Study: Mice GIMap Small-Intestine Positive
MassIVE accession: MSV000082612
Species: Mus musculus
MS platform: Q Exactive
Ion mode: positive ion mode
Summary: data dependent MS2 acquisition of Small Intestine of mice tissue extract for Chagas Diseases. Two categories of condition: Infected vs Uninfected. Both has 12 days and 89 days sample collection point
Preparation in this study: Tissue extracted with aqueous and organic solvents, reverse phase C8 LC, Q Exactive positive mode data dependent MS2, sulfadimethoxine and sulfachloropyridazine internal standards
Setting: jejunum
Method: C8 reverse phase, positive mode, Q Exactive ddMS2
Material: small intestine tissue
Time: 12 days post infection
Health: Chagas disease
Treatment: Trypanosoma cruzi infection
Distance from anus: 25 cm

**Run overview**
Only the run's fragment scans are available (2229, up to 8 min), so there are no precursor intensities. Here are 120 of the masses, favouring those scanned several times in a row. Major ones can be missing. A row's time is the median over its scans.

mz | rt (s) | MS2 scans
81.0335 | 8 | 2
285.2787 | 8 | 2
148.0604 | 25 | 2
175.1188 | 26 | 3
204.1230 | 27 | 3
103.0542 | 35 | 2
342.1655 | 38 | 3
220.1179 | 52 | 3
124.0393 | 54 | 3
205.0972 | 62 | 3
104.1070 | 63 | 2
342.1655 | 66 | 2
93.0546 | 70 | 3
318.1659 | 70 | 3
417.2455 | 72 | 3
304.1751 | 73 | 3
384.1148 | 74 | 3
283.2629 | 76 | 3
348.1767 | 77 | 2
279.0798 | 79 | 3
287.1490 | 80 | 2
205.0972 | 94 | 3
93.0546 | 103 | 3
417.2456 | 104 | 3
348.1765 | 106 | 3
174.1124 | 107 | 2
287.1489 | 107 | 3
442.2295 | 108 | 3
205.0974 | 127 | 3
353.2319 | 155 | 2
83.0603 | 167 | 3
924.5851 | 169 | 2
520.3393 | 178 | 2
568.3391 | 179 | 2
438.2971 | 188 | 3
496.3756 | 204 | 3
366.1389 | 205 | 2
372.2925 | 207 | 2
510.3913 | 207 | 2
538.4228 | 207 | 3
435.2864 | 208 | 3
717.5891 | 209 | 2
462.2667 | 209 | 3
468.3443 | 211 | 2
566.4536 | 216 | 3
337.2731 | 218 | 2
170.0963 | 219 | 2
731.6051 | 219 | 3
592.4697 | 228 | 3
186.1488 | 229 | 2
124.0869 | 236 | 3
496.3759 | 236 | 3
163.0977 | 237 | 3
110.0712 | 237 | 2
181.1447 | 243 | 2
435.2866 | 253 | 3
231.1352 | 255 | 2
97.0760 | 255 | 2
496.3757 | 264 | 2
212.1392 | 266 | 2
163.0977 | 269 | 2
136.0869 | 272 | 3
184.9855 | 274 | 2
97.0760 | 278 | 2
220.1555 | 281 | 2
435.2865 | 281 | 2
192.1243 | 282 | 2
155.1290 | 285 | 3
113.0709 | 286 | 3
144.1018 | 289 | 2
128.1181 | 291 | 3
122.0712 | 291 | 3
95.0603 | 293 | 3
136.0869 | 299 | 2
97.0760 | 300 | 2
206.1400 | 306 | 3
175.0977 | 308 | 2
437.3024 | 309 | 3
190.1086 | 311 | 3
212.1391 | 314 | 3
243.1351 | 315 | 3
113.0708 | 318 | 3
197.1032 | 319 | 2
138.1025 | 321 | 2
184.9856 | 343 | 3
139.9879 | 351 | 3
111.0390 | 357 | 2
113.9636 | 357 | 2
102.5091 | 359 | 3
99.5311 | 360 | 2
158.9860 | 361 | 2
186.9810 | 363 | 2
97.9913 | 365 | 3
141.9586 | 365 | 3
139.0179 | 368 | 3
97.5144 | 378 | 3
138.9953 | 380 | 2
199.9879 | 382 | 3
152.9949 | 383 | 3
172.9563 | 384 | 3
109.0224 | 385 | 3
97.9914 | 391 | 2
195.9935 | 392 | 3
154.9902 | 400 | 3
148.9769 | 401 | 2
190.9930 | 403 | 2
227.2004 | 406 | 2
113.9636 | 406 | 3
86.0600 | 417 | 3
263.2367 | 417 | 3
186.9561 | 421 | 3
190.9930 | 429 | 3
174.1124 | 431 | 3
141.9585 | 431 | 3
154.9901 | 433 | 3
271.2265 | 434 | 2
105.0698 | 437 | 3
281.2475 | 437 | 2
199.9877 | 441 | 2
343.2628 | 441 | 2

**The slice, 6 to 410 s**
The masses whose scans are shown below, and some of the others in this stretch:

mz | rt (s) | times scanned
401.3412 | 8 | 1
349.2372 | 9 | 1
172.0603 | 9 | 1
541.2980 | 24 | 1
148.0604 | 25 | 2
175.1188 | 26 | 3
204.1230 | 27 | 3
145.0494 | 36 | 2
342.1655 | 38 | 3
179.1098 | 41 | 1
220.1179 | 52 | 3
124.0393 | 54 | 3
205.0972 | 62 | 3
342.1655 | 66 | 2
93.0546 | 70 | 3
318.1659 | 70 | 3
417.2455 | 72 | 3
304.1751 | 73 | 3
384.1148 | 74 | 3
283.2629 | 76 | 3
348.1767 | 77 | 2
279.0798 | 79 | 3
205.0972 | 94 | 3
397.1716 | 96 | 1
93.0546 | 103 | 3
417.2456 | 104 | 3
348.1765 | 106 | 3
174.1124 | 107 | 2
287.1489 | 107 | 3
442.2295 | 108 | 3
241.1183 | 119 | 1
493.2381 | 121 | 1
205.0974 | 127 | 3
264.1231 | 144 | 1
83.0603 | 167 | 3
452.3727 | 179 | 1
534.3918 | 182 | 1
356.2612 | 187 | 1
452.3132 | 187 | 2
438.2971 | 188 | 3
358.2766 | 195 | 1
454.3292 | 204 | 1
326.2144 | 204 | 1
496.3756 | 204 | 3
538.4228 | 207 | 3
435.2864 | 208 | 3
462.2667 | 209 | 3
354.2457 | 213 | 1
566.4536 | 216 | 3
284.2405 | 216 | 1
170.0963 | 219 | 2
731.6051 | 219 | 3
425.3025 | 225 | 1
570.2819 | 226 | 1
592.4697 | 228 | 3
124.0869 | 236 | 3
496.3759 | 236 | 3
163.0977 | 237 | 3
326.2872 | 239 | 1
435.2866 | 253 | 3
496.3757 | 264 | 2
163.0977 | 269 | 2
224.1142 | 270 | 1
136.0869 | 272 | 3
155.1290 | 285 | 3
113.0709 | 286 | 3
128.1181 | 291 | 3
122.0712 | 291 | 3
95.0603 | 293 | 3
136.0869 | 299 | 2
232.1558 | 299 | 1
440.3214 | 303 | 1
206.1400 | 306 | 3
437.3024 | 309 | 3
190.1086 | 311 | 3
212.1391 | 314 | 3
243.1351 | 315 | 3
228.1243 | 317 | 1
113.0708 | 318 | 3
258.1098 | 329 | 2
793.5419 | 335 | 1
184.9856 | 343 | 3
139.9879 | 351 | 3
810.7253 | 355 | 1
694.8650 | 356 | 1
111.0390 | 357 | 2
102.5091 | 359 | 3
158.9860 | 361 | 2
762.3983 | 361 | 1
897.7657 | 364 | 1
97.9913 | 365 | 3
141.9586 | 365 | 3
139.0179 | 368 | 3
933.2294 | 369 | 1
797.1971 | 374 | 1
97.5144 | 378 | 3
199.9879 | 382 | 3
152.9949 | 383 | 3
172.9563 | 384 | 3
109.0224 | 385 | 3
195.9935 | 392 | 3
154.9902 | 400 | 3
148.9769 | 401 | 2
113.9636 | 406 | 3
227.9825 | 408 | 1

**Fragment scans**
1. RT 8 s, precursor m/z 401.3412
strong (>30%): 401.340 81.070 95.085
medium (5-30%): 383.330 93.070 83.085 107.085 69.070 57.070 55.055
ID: Formula C27H44O2, ion [M+H]+. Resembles 7-Oxocholesterol (CC(C)CCCC(C)C1CCC2C3C(=O)C=C4CC(O)CCC4(C)C3CCC12C) but not peak for peak; possibly an isomer.
Assigned peaks: 55.055 = C4H7+; 57.070 = C4H9+; 69.070 = C5H9+; 81.070 = C6H9+; 83.085 = C6H11+; 93.070 = C7H9+; 95.085 = C7H11+; 107.085 = C8H11+; 383.330 = C27H43O+ (H2O lost); 401.340 = precursor

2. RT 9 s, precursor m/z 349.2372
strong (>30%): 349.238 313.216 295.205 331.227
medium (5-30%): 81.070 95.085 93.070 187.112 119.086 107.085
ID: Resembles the [M+H]+ spectrum of Alfaxalone (CC(=O)C1CCC2C3CCC4CC(O)CCC4(C)C3C(=O)CC12C, m/z 333.2424); the precursor differs by +O. That gives C21H32O4 ([M+H]+). The link is tentative.
Assigned peaks: 81.070 = C6H9+; 93.070 = C7H9+; 95.085 = C7H11+; 107.085 = C8H11+; 119.086 = C9H11+; 187.112 = C13H15O+ (C8H18O3 lost); 295.205 = C21H27O+ (3 H2O lost); 313.216 = C21H29O2+ (2 H2O lost); 331.227 = C21H31O3+ (H2O lost); 349.238 = precursor

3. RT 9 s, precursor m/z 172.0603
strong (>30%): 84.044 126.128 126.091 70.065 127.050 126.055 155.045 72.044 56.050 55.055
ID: The ion is C7H10NO4+. Confidence 1.00. Class: Carboxylic acids and derivatives.
Assigned peaks: 55.055 = C4H7+ (C3H3NO4 lost); 56.050 = C3H6N+ (C4H4O4 lost); 70.065 = C4H8N+ (C3H2O4 lost); 72.044 = C3H6NO+ (C4H4O3 lost); 84.044 = C4H6NO+ (C3H4O3 lost); 126.055 = C6H8NO2+ (CH2O2 lost)
Possible structures (probability): N-acetyl-dl-glutamic acid, CC(=O)NC(CCC(=O)O)C(=O)O as [M+H-H2O]+, p=0.24; 2-(ethynylamino)pentanedioic acid, C#CNC(CCC(=O)O)C(=O)O as [M+H]+, p=0.06; CC(=O)C(=O)NC(C(=O)O)C(C)O as [M+H-H2O]+ (in silico), p=0.04; other, p=0.66

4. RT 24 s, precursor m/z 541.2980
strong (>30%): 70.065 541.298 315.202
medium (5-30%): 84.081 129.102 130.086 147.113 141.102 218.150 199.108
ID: Likely formula C24H40N6O8 ([M+H]+, ion C24H41N6O8+). Confidence 0.99.
Assigned peaks: 70.065 = C4H8N+; 84.081 = C5H10N+; 129.102 = C6H13N2O+; 130.086 = C6H12NO2+; 141.102 = C7H13N2O+; 147.113 = C6H15N2O2+; 199.108 = C9H15N2O3+; 218.150 = C9H20N3O3+; 315.202 = C14H27N4O4+; 541.298 = precursor
Possible structures for C24H40N6O8 [M+H]+ (probability): CC(NC(=O)C1CCCN1C(=O)C(CCC(=O)O)NC(=O)C1CCCN1)C(=O)NC(CCCCN)C(=O)O (in silico), p=0.22; other, p=0.78

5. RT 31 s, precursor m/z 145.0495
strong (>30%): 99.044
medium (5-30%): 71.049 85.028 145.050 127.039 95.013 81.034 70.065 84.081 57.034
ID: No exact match. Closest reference: Monomethyl glutaric acid, COC(=O)CCCC(=O)O ([M+H-H2O]+ 129.0546), shifted by +15.9949 (+O). That gives C6H9O4+. The scaffold is a hypothesis.
Assigned peaks: 57.034 = C3H5O+ (C3H4O3 lost); 71.049 = C4H7O+ (C2H2O3 lost); 81.034 = C5H5O+ (CH2O2 + H2O lost); 85.028 = C4H5O2+ (C2H4O2 lost); 99.044 = C5H7O2+ (CH2O2 lost); 127.039 = C6H7O3+ (H2O lost); 145.050 = precursor

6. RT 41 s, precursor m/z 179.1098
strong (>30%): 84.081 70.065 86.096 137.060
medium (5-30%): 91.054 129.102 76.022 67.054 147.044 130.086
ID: No confident formula. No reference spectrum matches.

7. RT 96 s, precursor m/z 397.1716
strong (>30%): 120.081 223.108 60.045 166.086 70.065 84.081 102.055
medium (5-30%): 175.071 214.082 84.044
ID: Likely formula C17H24N4O7 ([M+H]+, ion C17H25N4O7+). Confidence 0.98.
Assigned peaks: 60.045 = C2H6NO+; 70.065 = C4H8N+; 84.044 = C4H6NO+; 84.081 = C5H10N+; 102.055 = C4H8NO2+; 120.081 = C8H10N+; 166.086 = C9H12NO2+; 175.071 = C6H11N2O4+; 214.082 = C8H12N3O4+ (C9H13NO3 lost); 223.108 = C11H15N2O3+ (C6H10N2O4 lost)
Possible structures for C17H24N4O7 [M+H]+ (probability): NC(CO)C(=O)NC(CO)C(=O)NCC(=O)NC(Cc1ccccc1)C(=O)O (in silico), p=0.17; NCC(=O)NC(CO)C(=O)NC(CO)C(=O)NC(Cc1ccccc1)C(=O)O, p=0.08; other, p=0.75

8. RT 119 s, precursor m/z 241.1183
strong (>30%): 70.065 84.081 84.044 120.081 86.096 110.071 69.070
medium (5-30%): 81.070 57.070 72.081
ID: The ion is C11H17N2O4+. Confidence 0.96.
Assigned peaks: 57.070 = C4H9+ (C7H8N2O4 lost); 69.070 = C5H9+ (C6H8N2O4 lost); 70.065 = C4H8N+ (C7H9NO4 lost); 72.081 = C4H10N+ (C7H7NO4 lost); 81.070 = C6H9+ (C5H8N2O4 lost); 84.044 = C4H6NO+ (C7H11NO3 lost); 84.081 = C5H10N+ (C6H7NO4 lost); 86.096 = C5H12N+ (C6H5NO4 lost); 120.081 = C8H10N+ (C3H7NO4 lost)
Possible structures for C11H16N2O4 [M+H]+ (probability): CC=CC=CC(=O)NC(CCC(N)=O)C(=O)O, p=0.10; other, p=0.90

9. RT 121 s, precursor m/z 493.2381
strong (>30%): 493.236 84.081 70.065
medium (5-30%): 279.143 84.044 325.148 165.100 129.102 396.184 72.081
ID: Likely formula C20H34N6O7 ([M+Na]+, ion C20H34N6NaO7+). A better scan would help confirm this. Confidence 0.82.
Assigned peaks: 70.065 = C4H8N+; 72.081 = C4H10N+; 84.044 = C4H6NO+; 84.081 = C5H10N+; 129.102 = C6H13N2O+; 165.100 = C7H14N2NaO+; 279.143 = C11H20N4NaO3+; 325.148 = C12H22N4NaO5+ (C8H12N2O2 lost); 493.236 = precursor

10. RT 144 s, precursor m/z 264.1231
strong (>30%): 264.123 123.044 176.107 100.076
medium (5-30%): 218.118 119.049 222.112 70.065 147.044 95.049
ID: The ion is C14H18NO4+. Confidence 1.00. Class: Carboxylic acids and derivatives.
Assigned peaks: 70.065 = C4H8N+ (C10H10O4 lost); 95.049 = C6H7O+ (C8H11NO3 lost); 100.076 = C5H10NO+ (C9H8O3 lost); 119.049 = C8H7O+ (C6H11NO3 lost); 123.044 = C7H7O2+ (C7H11NO2 lost); 147.044 = C9H7O2+ (C5H11NO2 lost); 176.107 = C11H14NO+ (C3H4O3 lost); 218.118 = C13H16NO2+ (CH2O2 lost); 222.112 = C12H16NO3+ (C2H2O lost); 264.123 = precursor

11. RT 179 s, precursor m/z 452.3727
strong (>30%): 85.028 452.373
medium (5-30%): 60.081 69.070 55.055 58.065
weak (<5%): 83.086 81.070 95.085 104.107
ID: The ion is C27H50NO4+. Confidence 1.00.
Assigned peaks: 55.055 = C4H7+; 58.065 = C3H8N+; 60.081 = C3H10N+; 69.070 = C5H9+; 81.070 = C6H9+; 83.086 = C6H11+; 85.028 = C4H5O2+; 452.373 = precursor

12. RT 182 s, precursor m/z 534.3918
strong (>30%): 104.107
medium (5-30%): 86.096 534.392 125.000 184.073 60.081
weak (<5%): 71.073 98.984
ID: The ion is C28H57NO6P+. Confidence 0.99. Class: Glycerophospholipids.
Assigned peaks: 60.081 = C3H10N+; 86.096 = C5H12N+; 104.107 = C5H14NO+; 125.000 = C2H6O4P+; 184.073 = C5H15NO4P+; 534.392 = precursor

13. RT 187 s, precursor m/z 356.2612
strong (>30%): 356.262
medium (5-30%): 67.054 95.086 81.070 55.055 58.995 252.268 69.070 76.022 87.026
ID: Ion formula probably C20H38NO2S+. Confidence 0.67.
Assigned peaks: 55.055 = C4H7+; 58.995 = C2H3S+; 67.054 = C5H7+; 69.070 = C5H9+; 76.022 = C2H6NS+; 81.070 = C6H9+; 87.026 = C4H7S+; 95.086 = C7H11+; 252.268 = C17H34N+ (C3H4O2S lost); 356.262 = precursor
Possible structures for C20H37NO2S [M+H]+ (probability): CCCCCCCCC=CCCCCCCC1NC(C(=O)O)CS1 (in silico), p=0.20; other, p=0.80

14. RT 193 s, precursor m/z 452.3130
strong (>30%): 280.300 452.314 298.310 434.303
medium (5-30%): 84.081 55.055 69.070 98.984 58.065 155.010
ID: [M+H]+ of LPE O-17:1, C22H46NO6P. Confidence 0.96.
Assigned peaks: 55.055 = C4H7+; 58.065 = C3H8N+; 69.070 = C5H9+; 84.081 = C5H10N+; 98.984 = H4O4P+; 155.010 = C3H8O5P+; 280.300 = C19H38N+ (C3H9O6P lost); 298.310 = C19H40NO+ (C3H7O5P lost); 434.303 = C22H45NO5P+ (H2O lost); 452.314 = precursor

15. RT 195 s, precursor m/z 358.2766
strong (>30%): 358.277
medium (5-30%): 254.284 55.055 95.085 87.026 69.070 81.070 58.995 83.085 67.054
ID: Likely formula C20H39NO2S ([M+H]+, ion C20H40NO2S+). Confidence 0.92.
Assigned peaks: 55.055 = C4H7+; 58.995 = C2H3S+; 67.054 = C5H7+; 69.070 = C5H9+; 81.070 = C6H9+; 83.085 = C6H11+; 87.026 = C4H7S+; 95.085 = C7H11+; 254.284 = C17H36N+ (C3H4O2S lost); 358.277 = precursor
Possible structures for C20H39NO2S [M+H]+ (probability): CCCCCCCCCCCCCCCCC1NC(C(=O)O)CS1 (in silico), p=0.23; other, p=0.77

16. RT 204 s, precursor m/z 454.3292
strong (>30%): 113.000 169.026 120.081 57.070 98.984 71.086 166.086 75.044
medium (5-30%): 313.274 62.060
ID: A weak lead: LPE O-17:0, C22H48NO6P, [M+H]+. Confidence 0.51.
Assigned peaks: 57.070 = C4H9+; 62.060 = C2H8NO+; 71.086 = C5H11+; 75.044 = C3H7O2+; 98.984 = H4O4P+; 113.000 = CH6O4P+; 120.081 = C8H10N+; 166.086 = C9H12NO2+; 169.026 = C4H10O5P+; 313.274 = C19H37O3+

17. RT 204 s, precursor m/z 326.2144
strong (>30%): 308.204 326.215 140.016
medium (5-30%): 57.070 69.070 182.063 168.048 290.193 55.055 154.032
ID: Likely formula C18H31NO2S ([M+H]+, ion C18H32NO2S+). Confidence 0.91.
Assigned peaks: 55.055 = C4H7+; 57.070 = C4H9+; 69.070 = C5H9+; 140.016 = C6H6NOS+ (C12H26O lost); 154.032 = C7H8NOS+ (C11H24O lost); 168.048 = C8H10NOS+ (C10H22O lost); 182.063 = C9H12NOS+ (C9H20O lost); 290.193 = C18H28NS+ (2 H2O lost); 308.204 = C18H30NOS+ (H2O lost); 326.215 = precursor

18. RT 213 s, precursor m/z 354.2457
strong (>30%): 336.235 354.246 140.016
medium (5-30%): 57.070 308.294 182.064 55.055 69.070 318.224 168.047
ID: Likely formula C20H35NO2S ([M+H]+, ion C20H36NO2S+). Confidence 0.85.
Assigned peaks: 55.055 = C4H7+; 57.070 = C4H9+; 69.070 = C5H9+; 140.016 = C6H6NOS+; 168.047 = C8H10NOS+ (C12H26O lost); 182.064 = C9H12NOS+ (C11H24O lost); 318.224 = C20H32NS+ (2 H2O lost); 336.235 = C20H34NOS+ (H2O lost); 354.246 = precursor
Possible structures for C20H35NO2S [M+H]+ (probability): 2-hexadecyl-1,3-thiazole-4-carboxylic acid, CCCCCCCCCCCCCCCCc1nc(C(=O)O)cs1, p=0.25; other, p=0.75

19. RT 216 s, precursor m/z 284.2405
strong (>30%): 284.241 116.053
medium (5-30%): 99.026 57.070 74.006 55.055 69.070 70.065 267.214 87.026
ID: Best formula C17H33NS as [M+H]+; not identified further.
Assigned peaks: 55.055 = C4H7+; 57.070 = C4H9+; 69.070 = C5H9+; 70.065 = C4H8N+; 74.006 = C2H4NS+; 87.026 = C4H7S+ (C13H27N lost); 99.026 = C5H7S+ (C12H27N lost); 116.053 = C5H10NS+ (C12H24 lost); 267.214 = C17H31S+ (NH3 lost); 284.241 = precursor

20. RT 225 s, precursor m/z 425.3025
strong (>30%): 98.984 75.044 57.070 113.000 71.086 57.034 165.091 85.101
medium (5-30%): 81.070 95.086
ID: The ion is C21H46O6P+. Confidence 1.00.
Assigned peaks: 57.034 = C3H5O+; 57.070 = C4H9+; 71.086 = C5H11+; 75.044 = C3H7O2+; 81.070 = C6H9+; 85.101 = C6H13+; 95.086 = C7H11+; 98.984 = H4O4P+; 113.000 = CH6O4P+; 165.091 = C10H13O2+

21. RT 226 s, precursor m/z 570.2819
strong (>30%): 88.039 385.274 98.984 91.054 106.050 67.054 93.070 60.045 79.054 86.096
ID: A weak lead: LPS 22:6, C28H44NO9P, [M+H]+. Confidence 0.57.
Assigned peaks: 60.045 = C2H6NO+; 67.054 = C5H7+; 79.054 = C6H7+; 86.096 = C5H12N+; 88.039 = C3H6NO2+; 91.054 = C7H7+; 93.070 = C7H9+; 98.984 = H4O4P+; 106.050 = C3H8NO3+; 385.274 = C25H37O3+ (C3H8NO6P lost)

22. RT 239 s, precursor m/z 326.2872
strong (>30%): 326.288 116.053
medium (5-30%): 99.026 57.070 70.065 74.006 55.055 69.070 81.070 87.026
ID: Low-mass fragments fit 81.070 C6H9+, 70.065 C4H8N+, 69.070 C5H9+, 57.070 C4H9+, 55.055 C4H7+. Commonly read as 70.065 (proline immonium), though other structures fit. Formula candidates: C20H40NS+, score 0.42. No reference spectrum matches.

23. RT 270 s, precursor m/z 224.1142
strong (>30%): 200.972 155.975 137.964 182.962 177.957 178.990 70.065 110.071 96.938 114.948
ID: Low-mass fragments fit 110.071 C5H8N3+, 70.065 C4H8N+. Commonly read as 110.071 (histidine immonium), 70.065 (proline immonium), though other structures fit. No confident formula. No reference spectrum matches.

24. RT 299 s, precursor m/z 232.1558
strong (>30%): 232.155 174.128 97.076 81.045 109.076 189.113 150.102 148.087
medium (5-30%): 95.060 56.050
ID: Formula candidates: C12H18N5+, score 0.88. Assuming C12H18N5+: fragment formulas: 189.113 C10H13N4+, 150.102 C8H12N3+, 148.087 C8H10N3+, 109.076 C6H9N2+, 97.076 C5H9N2+, 95.060 C5H7N2+, 81.045 C4H5N2+, 56.050 C3H6N+. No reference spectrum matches.

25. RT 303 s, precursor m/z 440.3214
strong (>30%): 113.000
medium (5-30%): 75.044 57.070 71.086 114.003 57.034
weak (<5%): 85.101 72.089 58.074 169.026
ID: Likely formula C22H47O6P ([M+H]+, ion C22H48O6P+). The selected precursor is its M+1 isotope peak. Confidence 0.72.

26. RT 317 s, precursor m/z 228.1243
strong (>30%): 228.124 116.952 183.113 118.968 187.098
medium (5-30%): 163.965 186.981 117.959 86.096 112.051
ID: Low-mass fragments fit 86.096 C5H12N+. Commonly read as 86.096 (leucine or isoleucine immonium), though other structures fit. No confident formula. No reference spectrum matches.

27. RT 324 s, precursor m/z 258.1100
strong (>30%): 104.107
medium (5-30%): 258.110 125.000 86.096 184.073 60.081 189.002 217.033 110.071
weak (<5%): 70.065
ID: Ion formula probably C8H21NO6P+. Another ion of the same compound would help confirm this. Confidence 0.85.
Assigned peaks: 60.081 = C3H10N+ (C5H11O6P lost); 70.065 = C4H8N+; 86.096 = C5H12N+ (C3H9O6P lost); 104.107 = C5H14NO+ (C3H7O5P lost); 125.000 = C2H6O4P+ (C6H15NO2 lost); 184.073 = C5H15NO4P+ (C3H6O2 lost); 258.110 = precursor

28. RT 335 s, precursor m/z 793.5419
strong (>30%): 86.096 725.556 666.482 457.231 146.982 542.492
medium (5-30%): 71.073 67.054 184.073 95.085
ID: Low-mass fragments fit 95.085 C7H11+, 86.096 C5H12N+, 67.054 C5H7+. No confident formula. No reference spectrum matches.

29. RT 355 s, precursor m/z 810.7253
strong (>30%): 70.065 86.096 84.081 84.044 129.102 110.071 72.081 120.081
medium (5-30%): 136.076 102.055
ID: Low-mass fragments fit 136.076 C8H10NO+, 129.102 C6H13N2O+, 120.081 C8H10N+, 110.071 C5H8N3+, 102.055 C4H8NO2+, 86.096 C5H12N+, 84.081 C5H10N+, 84.044 C4H6NO+, 72.081 C4H10N+, 70.065 C4H8N+. Commonly read as 136.076 (tyrosine immonium), 120.081 (phenylalanine immonium), 110.071 (histidine immonium), though other structures fit. No confident formula. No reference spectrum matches.

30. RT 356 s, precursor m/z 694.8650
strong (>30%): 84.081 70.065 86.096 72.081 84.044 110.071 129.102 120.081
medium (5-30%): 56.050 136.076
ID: Low-mass fragments fit 136.076 C8H10NO+, 129.102 C6H13N2O+, 120.081 C8H10N+, 110.071 C5H8N3+, 86.096 C5H12N+, 84.081 C5H10N+, 84.044 C4H6NO+, 72.081 C4H10N+, 70.065 C4H8N+, 56.050 C3H6N+. Commonly read as 136.076 (tyrosine immonium), 120.081 (phenylalanine immonium), 110.071 (histidine immonium), though other structures fit. No confident formula. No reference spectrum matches.

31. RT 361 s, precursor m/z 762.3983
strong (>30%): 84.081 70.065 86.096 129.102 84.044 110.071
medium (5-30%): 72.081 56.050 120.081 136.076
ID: Low-mass fragments fit 136.076 C8H10NO+, 129.102 C6H13N2O+, 120.081 C8H10N+, 110.071 C5H8N3+, 86.096 C5H12N+, 84.081 C5H10N+, 84.044 C4H6NO+, 72.081 C4H10N+, 70.065 C4H8N+, 56.050 C3H6N+. Commonly read as 136.076 (tyrosine immonium), 120.081 (phenylalanine immonium), 110.071 (histidine immonium), though other structures fit. No confident formula. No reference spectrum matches.

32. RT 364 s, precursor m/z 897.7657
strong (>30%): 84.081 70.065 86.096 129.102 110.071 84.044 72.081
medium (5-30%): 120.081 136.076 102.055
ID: Low-mass fragments fit 136.076 C8H10NO+, 129.102 C6H13N2O+, 120.081 C8H10N+, 110.071 C5H8N3+, 102.055 C4H8NO2+, 86.096 C5H12N+, 84.081 C5H10N+, 84.044 C4H6NO+, 72.081 C4H10N+, 70.065 C4H8N+. Commonly read as 136.076 (tyrosine immonium), 120.081 (phenylalanine immonium), 110.071 (histidine immonium), though other structures fit. No confident formula. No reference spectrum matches.

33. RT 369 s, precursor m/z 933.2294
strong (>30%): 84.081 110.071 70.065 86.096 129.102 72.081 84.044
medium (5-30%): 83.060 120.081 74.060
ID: Low-mass fragments fit 129.102 C6H13N2O+, 120.081 C8H10N+, 110.071 C5H8N3+, 86.096 C5H12N+, 84.081 C5H10N+, 84.044 C4H6NO+, 83.060 C4H7N2+, 74.060 C3H8NO+, 72.081 C4H10N+, 70.065 C4H8N+. Commonly read as 110.071 (histidine immonium), 86.096 (leucine or isoleucine immonium), 84.081 (lysine or pipecolate immonium), though other structures fit. No confident formula. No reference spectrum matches.

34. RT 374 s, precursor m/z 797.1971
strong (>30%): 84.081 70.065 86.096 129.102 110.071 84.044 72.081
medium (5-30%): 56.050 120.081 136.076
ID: Low-mass fragments fit 136.076 C8H10NO+, 129.102 C6H13N2O+, 120.081 C8H10N+, 110.071 C5H8N3+, 86.096 C5H12N+, 84.081 C5H10N+, 84.044 C4H6NO+, 72.081 C4H10N+, 70.065 C4H8N+, 56.050 C3H6N+. Commonly read as 136.076 (tyrosine immonium), 120.081 (phenylalanine immonium), 110.071 (histidine immonium), though other structures fit. No confident formula. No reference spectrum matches.

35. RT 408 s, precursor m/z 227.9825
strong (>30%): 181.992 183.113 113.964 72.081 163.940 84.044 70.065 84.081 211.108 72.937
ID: Reads as inorganic or metal-containing ion. A better scan would help confirm this. Confidence 0.78.

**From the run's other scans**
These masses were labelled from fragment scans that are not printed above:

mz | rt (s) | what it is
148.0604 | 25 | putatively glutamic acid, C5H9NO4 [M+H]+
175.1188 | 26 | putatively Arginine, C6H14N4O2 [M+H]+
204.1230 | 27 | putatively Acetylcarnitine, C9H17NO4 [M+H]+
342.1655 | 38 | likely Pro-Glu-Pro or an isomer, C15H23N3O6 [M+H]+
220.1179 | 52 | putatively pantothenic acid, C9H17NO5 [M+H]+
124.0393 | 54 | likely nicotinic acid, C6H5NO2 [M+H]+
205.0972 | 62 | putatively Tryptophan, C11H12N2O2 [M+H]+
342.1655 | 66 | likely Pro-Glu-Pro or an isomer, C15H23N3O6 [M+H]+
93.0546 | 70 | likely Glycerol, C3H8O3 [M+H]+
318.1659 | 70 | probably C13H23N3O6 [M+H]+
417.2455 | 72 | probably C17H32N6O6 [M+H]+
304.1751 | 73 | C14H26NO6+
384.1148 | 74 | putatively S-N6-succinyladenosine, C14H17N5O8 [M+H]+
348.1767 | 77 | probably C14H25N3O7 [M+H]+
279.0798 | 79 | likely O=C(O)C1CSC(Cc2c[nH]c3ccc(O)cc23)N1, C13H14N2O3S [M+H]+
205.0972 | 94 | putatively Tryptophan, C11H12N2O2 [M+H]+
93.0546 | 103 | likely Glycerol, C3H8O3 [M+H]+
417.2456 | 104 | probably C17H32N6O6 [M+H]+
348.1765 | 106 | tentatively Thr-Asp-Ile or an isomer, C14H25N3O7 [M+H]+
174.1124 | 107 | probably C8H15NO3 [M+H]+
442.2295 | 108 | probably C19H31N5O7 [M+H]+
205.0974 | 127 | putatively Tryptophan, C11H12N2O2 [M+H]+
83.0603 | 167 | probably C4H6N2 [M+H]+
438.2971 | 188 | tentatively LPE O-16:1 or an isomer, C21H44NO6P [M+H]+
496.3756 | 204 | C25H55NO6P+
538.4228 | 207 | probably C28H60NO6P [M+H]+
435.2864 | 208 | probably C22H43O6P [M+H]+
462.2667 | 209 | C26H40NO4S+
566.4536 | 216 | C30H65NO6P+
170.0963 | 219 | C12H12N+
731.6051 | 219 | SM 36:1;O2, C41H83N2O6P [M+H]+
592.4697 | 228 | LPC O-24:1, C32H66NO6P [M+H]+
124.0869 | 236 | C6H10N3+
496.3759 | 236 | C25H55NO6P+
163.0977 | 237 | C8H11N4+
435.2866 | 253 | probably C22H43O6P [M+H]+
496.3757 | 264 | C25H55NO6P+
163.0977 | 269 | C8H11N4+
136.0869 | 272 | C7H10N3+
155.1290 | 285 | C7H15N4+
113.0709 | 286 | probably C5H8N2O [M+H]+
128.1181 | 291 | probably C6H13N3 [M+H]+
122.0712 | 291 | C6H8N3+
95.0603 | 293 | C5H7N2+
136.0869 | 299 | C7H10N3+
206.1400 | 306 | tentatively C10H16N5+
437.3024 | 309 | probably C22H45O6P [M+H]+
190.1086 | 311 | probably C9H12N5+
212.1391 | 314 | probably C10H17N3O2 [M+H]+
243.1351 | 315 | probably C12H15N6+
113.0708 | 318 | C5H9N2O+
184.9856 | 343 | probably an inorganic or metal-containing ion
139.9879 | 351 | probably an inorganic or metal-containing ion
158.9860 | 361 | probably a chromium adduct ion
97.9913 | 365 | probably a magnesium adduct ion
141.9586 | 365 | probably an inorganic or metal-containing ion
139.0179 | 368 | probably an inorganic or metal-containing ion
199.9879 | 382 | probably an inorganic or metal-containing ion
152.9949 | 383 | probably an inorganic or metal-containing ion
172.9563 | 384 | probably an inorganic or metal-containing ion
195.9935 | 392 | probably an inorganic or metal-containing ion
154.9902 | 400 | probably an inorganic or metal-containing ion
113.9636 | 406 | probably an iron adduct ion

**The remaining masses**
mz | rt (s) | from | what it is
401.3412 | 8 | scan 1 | tentatively 7-Oxocholesterol or an isomer, C27H44O2 [M+H]+
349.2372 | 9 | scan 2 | probably C21H32O4 [M+H]+
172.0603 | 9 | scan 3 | C7H10NO4+
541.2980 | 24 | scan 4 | probably C24H40N6O8 [M+H]+
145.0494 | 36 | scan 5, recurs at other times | C6H9O4+ (perhaps background, or a peak's tail)
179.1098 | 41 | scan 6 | unassigned
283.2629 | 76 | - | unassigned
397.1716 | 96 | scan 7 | probably C17H24N4O7 [M+H]+
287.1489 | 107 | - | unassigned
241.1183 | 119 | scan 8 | C11H17N2O4+
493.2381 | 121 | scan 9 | probably C20H34N6O7 [M+Na]+
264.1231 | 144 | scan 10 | C14H18NO4+
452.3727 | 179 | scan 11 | C27H50NO4+
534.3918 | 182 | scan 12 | C28H57NO6P+
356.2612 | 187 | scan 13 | tentatively C20H38NO2S+
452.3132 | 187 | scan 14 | LPE O-17:1, C22H46NO6P [M+H]+
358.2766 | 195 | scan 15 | probably C20H39NO2S [M+H]+
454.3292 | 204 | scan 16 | tentatively LPE O-17:0, C22H48NO6P [M+H]+
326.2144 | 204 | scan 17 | probably C18H31NO2S [M+H]+
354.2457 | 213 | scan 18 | probably C20H35NO2S [M+H]+
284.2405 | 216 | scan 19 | probably C17H33NS [M+H]+
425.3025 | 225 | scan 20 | C21H46O6P+
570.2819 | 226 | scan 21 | tentatively LPS 22:6, C28H44NO9P [M+H]+
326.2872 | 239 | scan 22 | unassigned
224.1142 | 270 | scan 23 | unassigned
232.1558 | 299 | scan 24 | unassigned
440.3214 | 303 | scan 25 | perhaps an isotope peak of C22H48O6P+
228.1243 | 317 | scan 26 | unassigned
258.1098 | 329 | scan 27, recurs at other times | tentatively C8H21NO6P+ (perhaps background, or a peak's tail)
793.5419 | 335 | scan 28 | unassigned
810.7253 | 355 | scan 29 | unassigned
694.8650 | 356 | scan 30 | unassigned
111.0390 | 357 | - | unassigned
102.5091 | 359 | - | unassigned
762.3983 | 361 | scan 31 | unassigned
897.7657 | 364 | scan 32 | unassigned
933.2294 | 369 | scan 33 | unassigned
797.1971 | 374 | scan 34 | unassigned
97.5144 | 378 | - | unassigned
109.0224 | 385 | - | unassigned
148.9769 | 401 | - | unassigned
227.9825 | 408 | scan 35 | probably an inorganic or metal-containing ion